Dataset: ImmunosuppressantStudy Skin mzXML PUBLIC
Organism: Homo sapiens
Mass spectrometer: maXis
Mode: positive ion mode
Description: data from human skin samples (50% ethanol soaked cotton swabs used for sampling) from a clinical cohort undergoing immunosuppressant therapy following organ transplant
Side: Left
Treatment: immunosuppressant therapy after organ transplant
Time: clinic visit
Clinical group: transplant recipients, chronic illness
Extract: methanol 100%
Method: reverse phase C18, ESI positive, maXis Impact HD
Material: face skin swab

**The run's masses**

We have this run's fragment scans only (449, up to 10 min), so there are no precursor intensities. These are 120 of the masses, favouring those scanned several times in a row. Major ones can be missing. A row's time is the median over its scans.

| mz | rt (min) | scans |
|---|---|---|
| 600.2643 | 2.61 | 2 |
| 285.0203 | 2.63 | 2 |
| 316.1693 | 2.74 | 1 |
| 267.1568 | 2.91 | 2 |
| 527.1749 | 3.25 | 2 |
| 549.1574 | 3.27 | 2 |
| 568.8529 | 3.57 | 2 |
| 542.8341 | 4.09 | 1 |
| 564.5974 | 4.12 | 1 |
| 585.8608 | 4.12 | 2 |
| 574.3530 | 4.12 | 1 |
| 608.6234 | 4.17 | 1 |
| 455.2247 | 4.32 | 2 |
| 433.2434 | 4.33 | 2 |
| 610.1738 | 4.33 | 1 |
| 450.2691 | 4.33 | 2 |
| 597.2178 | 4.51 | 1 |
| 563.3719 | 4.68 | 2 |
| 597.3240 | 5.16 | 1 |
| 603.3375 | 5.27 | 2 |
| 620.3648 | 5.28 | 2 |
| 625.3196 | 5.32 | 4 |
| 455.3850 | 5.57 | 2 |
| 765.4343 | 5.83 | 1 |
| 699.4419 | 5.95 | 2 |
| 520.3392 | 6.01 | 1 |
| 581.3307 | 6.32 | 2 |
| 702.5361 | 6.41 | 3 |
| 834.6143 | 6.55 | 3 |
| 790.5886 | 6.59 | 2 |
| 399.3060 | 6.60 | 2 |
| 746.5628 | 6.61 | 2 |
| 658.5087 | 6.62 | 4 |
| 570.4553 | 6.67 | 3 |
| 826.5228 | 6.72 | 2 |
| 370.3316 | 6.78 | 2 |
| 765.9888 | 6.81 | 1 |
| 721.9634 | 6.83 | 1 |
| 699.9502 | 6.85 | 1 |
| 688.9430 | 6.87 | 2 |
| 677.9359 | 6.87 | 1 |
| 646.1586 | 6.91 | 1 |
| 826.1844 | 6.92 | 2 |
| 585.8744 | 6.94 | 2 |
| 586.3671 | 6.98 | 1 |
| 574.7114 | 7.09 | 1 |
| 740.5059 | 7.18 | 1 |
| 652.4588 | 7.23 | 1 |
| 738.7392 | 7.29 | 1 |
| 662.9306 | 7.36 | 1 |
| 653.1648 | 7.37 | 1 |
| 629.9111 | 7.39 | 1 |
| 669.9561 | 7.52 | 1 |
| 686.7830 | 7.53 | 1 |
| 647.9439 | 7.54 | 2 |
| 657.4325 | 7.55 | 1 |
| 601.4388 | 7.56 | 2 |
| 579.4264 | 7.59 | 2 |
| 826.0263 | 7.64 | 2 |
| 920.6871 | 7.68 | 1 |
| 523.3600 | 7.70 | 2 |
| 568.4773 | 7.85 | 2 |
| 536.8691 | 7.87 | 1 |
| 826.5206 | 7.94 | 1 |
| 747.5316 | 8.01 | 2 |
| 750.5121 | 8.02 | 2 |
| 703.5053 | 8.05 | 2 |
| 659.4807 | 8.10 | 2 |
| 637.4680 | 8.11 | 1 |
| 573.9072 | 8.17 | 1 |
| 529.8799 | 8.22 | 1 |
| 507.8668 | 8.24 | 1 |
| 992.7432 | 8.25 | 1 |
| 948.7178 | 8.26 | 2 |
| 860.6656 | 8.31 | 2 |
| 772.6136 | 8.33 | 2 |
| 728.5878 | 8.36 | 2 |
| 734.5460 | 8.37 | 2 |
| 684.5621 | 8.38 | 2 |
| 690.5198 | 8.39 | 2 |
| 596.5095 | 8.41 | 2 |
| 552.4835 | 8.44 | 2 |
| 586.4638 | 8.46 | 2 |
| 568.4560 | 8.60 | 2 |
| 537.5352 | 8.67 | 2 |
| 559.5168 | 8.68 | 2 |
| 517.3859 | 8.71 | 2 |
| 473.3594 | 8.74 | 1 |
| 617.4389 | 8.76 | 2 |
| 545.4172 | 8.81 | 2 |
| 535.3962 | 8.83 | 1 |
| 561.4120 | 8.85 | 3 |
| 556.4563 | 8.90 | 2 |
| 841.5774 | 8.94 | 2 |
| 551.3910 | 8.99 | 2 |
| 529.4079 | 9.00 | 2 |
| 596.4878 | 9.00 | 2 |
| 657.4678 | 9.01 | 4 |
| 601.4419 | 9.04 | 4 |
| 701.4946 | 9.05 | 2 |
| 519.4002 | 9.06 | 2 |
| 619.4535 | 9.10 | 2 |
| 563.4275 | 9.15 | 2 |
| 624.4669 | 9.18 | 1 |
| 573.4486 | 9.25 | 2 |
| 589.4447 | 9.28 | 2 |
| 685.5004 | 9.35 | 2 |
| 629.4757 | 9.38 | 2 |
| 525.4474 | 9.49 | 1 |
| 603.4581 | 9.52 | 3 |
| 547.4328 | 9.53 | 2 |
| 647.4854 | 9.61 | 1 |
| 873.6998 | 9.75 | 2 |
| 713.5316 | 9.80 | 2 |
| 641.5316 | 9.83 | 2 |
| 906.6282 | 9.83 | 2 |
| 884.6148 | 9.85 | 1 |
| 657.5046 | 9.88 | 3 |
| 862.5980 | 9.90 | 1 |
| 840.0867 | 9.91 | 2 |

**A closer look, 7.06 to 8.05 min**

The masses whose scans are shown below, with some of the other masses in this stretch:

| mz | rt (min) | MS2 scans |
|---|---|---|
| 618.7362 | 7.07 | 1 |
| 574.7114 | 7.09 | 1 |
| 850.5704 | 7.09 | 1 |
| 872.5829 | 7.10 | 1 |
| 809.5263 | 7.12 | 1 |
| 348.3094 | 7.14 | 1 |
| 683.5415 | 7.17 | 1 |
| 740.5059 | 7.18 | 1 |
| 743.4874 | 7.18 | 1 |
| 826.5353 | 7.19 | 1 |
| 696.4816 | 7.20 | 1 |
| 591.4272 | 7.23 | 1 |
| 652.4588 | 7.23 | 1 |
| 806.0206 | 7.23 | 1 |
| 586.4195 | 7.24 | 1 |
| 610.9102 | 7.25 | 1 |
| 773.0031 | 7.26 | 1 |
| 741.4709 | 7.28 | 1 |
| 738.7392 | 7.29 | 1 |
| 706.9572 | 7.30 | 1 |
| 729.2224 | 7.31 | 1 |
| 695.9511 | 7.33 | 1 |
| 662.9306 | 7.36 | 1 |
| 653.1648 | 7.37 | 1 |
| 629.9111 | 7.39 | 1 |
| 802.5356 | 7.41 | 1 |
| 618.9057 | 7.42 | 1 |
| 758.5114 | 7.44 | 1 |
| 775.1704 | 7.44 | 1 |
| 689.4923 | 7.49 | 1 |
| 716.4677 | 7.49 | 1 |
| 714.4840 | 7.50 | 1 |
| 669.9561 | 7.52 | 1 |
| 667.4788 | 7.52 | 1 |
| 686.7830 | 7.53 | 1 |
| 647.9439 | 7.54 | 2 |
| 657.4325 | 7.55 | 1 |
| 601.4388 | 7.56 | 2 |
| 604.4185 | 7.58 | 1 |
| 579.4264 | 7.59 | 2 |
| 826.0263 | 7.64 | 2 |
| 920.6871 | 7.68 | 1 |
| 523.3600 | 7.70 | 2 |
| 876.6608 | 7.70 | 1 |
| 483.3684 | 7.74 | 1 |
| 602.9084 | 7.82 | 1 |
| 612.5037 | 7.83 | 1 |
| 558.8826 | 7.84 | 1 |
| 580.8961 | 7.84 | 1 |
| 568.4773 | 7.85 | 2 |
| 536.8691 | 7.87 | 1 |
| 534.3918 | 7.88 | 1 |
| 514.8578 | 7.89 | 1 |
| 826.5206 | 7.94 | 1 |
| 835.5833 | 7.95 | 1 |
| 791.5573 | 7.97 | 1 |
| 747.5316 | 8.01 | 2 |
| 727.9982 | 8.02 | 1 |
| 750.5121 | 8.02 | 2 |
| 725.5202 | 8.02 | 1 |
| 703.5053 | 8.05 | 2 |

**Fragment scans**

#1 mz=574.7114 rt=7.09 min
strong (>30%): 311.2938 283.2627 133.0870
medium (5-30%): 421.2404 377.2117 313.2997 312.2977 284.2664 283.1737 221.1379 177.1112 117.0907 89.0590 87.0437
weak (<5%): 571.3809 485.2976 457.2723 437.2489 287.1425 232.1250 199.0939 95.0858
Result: Small ions: 89.0590 C4H9O2+, 87.0437 C4H7O2+. No confident formula. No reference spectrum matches.

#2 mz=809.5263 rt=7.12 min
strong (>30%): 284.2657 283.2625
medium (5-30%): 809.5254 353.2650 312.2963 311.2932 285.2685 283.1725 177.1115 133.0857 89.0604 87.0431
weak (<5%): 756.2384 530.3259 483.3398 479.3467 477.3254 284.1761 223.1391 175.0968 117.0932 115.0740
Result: Small ions: 89.0604 C4H9O2+, 87.0431 C4H7O2+. No confident formula. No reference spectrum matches.

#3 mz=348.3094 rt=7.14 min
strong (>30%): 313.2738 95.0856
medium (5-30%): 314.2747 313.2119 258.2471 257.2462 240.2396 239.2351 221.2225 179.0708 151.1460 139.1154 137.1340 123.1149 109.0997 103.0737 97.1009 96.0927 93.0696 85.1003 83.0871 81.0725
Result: Likely formula C19H38O4 ([M+NH4]+, ion C19H42NO4+). (p = 0.82).
Peak assignments:
- 85.1003: C6H13+
- 93.0696: C7H9+
- 95.0856: C7H11+
- 97.1009: C7H13+
- 257.2462: C16H33O2+ (C3H9NO2 lost)
- 313.2738: C19H37O3+ (H2O + NH3 lost)

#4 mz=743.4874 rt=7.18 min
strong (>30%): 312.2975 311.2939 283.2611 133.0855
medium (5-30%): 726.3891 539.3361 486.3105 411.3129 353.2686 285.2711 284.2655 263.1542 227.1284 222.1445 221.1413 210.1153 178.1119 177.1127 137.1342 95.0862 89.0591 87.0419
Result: Small ions: 95.0862 C7H11+, 89.0591 C4H9O2+. No confident formula. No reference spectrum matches.

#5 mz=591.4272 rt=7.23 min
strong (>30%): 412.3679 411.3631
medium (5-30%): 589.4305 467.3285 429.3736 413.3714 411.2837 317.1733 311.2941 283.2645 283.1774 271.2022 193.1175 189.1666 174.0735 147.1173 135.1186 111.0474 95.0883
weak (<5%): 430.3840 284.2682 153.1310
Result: Tentative composition C35H59O7+. (p = 0.81).
Peak assignments:
- 147.1173: C11H15+
- 311.2941: C20H39O2+
- 317.1733: C19H25O4+
- 411.3631: C29H47O+
- 429.3736: C29H49O2+

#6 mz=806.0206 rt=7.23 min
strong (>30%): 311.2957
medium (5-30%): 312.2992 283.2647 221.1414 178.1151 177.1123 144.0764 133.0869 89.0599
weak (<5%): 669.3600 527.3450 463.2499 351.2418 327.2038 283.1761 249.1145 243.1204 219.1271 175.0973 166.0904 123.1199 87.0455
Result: Small ions: 144.0764 C5H10N3O2+, 89.0599 C4H9O2+. No confident formula. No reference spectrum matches.

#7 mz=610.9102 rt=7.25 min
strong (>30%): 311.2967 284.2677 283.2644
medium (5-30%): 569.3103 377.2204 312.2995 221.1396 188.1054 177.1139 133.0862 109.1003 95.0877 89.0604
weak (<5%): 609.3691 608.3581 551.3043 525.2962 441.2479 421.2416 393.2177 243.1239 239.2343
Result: Small ions: 89.0604 C4H9O2+. No confident formula. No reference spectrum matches.

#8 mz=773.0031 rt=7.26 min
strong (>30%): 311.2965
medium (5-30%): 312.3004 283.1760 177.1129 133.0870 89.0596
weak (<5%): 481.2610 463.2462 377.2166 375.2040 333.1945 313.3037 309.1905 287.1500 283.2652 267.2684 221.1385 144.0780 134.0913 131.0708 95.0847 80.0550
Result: Small ions: 89.0596 C4H9O2+. No confident formula. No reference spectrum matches.

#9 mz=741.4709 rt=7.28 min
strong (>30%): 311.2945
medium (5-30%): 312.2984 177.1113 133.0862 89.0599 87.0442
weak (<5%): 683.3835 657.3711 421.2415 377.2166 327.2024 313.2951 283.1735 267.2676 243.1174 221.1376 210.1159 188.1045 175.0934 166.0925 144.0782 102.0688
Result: Small ions: 89.0599 C4H9O2+, 87.0442 C4H7O2+. No confident formula. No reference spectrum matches.

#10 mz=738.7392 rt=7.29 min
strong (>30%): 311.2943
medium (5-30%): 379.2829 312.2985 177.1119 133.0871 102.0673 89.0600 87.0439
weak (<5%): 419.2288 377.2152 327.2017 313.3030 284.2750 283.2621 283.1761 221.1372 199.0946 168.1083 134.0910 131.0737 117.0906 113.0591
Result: Small ions: 89.0600 C4H9O2+, 87.0439 C4H7O2+. No confident formula. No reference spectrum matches.

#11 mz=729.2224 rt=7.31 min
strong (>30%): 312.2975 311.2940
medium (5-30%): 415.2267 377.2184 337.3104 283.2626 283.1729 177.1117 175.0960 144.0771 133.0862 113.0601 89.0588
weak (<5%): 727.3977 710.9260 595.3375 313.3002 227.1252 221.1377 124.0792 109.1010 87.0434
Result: Small ions: 113.0601 C6H9O2+, 89.0588 C4H9O2+. No confident formula. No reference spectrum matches.

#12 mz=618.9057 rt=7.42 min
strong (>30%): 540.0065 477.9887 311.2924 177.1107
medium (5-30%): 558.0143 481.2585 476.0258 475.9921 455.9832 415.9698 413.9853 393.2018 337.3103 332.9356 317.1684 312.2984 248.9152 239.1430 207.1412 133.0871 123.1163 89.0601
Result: Small ions: 123.1163 C9H15+, 89.0601 C4H9O2+. No confident formula. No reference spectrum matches.

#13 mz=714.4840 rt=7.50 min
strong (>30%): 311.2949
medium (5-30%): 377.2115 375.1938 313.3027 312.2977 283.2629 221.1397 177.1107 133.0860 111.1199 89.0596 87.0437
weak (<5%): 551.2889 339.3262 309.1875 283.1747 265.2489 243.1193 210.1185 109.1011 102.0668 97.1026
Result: Small ions: 89.0596 C4H9O2+, 87.0437 C4H7O2+. No confident formula. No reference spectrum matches.

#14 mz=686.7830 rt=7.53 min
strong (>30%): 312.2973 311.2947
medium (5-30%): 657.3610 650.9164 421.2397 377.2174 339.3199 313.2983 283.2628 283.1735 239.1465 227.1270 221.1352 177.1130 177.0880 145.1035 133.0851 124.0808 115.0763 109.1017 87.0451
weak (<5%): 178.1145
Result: Small ions: 115.0763 C6H11O2+, 109.1017 C8H13+, 87.0451 C4H7O2+. No confident formula. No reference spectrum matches.

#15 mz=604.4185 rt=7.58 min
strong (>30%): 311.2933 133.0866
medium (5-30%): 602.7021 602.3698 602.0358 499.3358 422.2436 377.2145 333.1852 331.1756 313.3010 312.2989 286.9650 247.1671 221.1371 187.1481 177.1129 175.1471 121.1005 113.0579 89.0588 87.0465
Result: Small ions: 121.1005 C9H13+, 89.0588 C4H9O2+. No confident formula. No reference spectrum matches.

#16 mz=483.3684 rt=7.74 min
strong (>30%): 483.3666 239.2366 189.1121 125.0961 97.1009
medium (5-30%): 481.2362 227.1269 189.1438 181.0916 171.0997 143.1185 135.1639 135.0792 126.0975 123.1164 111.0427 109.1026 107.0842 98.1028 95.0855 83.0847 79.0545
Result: Tentative composition C28H51O6+. Possibly formed in the source. (p = 0.71).
Peak assignments:
- 79.0545: C6H7+
- 83.0847: C6H11+
- 95.0855: C7H11+
- 97.1009: C7H13+
- 123.1164: C9H15+
- 125.0961: C8H13O+
- 189.1121: C9H17O4+
- 227.1269: C12H19O4+
- 239.2366: C16H31O+
- 483.3666: precursor

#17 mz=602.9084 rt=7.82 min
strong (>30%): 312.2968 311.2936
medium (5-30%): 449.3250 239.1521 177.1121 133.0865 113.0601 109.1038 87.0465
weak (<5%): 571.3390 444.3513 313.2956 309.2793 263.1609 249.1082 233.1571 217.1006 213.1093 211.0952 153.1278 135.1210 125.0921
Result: Small ions: 113.0601 C6H9O2+. No confident formula. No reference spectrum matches.

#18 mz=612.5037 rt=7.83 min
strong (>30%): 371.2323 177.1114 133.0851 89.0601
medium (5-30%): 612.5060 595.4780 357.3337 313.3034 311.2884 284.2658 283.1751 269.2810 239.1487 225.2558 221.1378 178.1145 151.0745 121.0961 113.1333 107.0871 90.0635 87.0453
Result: [M+NH4]+ of C32H66O9; probably CCCCCCCCCCCCCCCCOCCOCCOCCOCCOCCOCCOCCOCCO or a near isomer. (p = 0.71).
Peak assignments:
- 113.1333: C8H17+
- 151.0745: C9H11O2+
- 239.1487: C10H23O6+
- 283.1751: C12H27O7+
- 595.4780: C32H67O9+ (NH3 lost)
- 612.5060: precursor

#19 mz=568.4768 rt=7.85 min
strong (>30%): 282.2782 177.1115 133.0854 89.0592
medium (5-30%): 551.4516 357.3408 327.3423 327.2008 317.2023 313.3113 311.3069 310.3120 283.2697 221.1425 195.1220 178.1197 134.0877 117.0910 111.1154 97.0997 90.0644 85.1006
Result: Tentative composition C30H66NO8+. (p = 0.58).
Peak assignments:
- 85.1006: C6H13+
- 117.0910: C6H13O2+
- 195.1220: C8H19O5+
- 282.2782: C18H36NO+
- 310.3120: C20H40NO+
- 327.2008: C14H31O8+
- 551.4516: C30H63O8+ (NH3 lost)

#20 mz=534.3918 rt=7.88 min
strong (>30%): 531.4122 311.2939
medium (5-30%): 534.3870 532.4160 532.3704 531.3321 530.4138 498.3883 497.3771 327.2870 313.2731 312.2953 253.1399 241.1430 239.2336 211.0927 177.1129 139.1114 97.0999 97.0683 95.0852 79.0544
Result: Small ions: 95.0852 C7H11+, 79.0544 C6H7+. No confident formula. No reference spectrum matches.

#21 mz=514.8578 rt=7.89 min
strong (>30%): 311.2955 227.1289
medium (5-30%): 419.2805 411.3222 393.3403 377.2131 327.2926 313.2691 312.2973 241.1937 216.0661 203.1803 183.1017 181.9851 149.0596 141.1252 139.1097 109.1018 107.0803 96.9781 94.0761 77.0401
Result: Small ions: 109.1018 C8H13+. No confident formula. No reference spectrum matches.

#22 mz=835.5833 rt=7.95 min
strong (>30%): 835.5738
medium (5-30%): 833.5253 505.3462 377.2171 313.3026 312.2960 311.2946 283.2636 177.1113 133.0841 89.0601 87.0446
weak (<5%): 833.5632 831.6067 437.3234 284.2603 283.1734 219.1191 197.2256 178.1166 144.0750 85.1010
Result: Small ions: 89.0601 C4H9O2+, 87.0446 C4H7O2+, 85.1010 C6H13+. No confident formula. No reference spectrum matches.

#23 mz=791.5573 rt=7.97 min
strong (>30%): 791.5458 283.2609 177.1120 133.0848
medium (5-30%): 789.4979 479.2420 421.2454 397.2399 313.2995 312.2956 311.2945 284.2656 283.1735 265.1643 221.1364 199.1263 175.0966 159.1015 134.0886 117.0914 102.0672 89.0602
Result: Small ions: 117.0914 C6H13O2+, 89.0602 C4H9O2+. No confident formula. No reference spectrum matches.

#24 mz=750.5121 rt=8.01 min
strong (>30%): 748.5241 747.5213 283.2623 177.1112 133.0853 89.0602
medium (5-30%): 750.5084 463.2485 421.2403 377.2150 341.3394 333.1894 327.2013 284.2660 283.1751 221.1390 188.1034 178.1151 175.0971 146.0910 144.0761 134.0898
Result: Small ions: 144.0761 C5H10N3O2+, 89.0602 C4H9O2+. No confident formula. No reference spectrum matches.

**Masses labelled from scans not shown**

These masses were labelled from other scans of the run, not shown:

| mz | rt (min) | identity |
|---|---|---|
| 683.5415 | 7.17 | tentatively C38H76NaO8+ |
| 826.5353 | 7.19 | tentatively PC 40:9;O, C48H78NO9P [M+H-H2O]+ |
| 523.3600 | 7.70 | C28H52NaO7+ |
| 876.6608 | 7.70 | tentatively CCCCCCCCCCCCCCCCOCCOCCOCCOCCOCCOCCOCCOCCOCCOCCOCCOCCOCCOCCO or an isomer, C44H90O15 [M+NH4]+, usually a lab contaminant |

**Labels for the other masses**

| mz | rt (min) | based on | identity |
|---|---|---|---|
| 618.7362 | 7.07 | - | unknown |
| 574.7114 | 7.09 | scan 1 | unknown |
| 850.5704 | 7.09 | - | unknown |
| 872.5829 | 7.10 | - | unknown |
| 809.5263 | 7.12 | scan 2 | unknown |
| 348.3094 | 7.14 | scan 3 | probably C19H38O4 [M+NH4]+ |
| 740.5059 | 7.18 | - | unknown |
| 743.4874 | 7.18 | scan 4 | unknown |
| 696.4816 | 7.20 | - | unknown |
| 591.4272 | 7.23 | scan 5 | tentatively C35H59O7+ |
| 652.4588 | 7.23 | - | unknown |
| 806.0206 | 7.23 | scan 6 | unknown |
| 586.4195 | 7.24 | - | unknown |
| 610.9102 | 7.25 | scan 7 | unknown |
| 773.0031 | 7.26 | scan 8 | unknown |
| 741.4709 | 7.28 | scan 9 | unknown |
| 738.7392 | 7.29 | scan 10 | unknown |
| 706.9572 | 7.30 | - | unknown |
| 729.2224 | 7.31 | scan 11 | unknown |
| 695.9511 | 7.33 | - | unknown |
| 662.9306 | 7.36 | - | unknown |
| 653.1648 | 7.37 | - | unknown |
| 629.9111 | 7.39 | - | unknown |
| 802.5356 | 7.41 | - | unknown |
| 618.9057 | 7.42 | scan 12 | unknown |
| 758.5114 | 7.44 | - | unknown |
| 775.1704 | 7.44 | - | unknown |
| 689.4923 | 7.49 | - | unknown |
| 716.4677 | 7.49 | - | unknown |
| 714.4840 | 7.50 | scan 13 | unknown |
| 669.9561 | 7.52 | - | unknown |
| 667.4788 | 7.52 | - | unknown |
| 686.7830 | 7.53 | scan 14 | unknown |
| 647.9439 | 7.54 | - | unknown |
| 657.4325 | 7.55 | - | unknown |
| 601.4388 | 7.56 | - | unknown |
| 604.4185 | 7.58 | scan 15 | unknown |
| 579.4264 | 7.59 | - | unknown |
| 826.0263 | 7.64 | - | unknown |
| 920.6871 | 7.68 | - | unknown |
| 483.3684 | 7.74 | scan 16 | tentatively C28H51O6+ |
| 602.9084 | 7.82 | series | likely a PEG-type polymer or detergent, in a series with steps of C2H4O |
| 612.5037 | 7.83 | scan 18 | likely CCCCCCCCCCCCCCCCOCCOCCOCCOCCOCCOCCOCCOCCO or an isomer, C32H66O9 [M+NH4]+, usually a lab contaminant |
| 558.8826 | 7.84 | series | likely a PEG-type polymer or detergent, in a series with steps of C2H4O |
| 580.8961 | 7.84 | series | likely a PEG-type polymer or detergent, in a series with steps of C2H4O |
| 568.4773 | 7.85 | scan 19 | tentatively C30H66NO8+ |
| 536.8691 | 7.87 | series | likely a PEG-type polymer or detergent, in a series with steps of C2H4O |
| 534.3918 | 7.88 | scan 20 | unknown |
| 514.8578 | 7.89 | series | likely a PEG-type polymer or detergent, in a series with steps of C2H4O |
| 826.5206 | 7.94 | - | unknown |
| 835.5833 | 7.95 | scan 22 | unknown |
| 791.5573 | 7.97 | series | likely a PEG-type polymer or detergent, in a series with steps of C2H4O |
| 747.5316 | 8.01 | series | likely a PEG-type polymer or detergent, in a series with steps of C2H4O |
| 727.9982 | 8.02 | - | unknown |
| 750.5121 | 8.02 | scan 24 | unknown |
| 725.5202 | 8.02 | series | likely a PEG-type polymer or detergent, in a series with steps of C2H4O |
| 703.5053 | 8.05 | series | likely a PEG-type polymer or detergent, in a series with steps of C2H4O |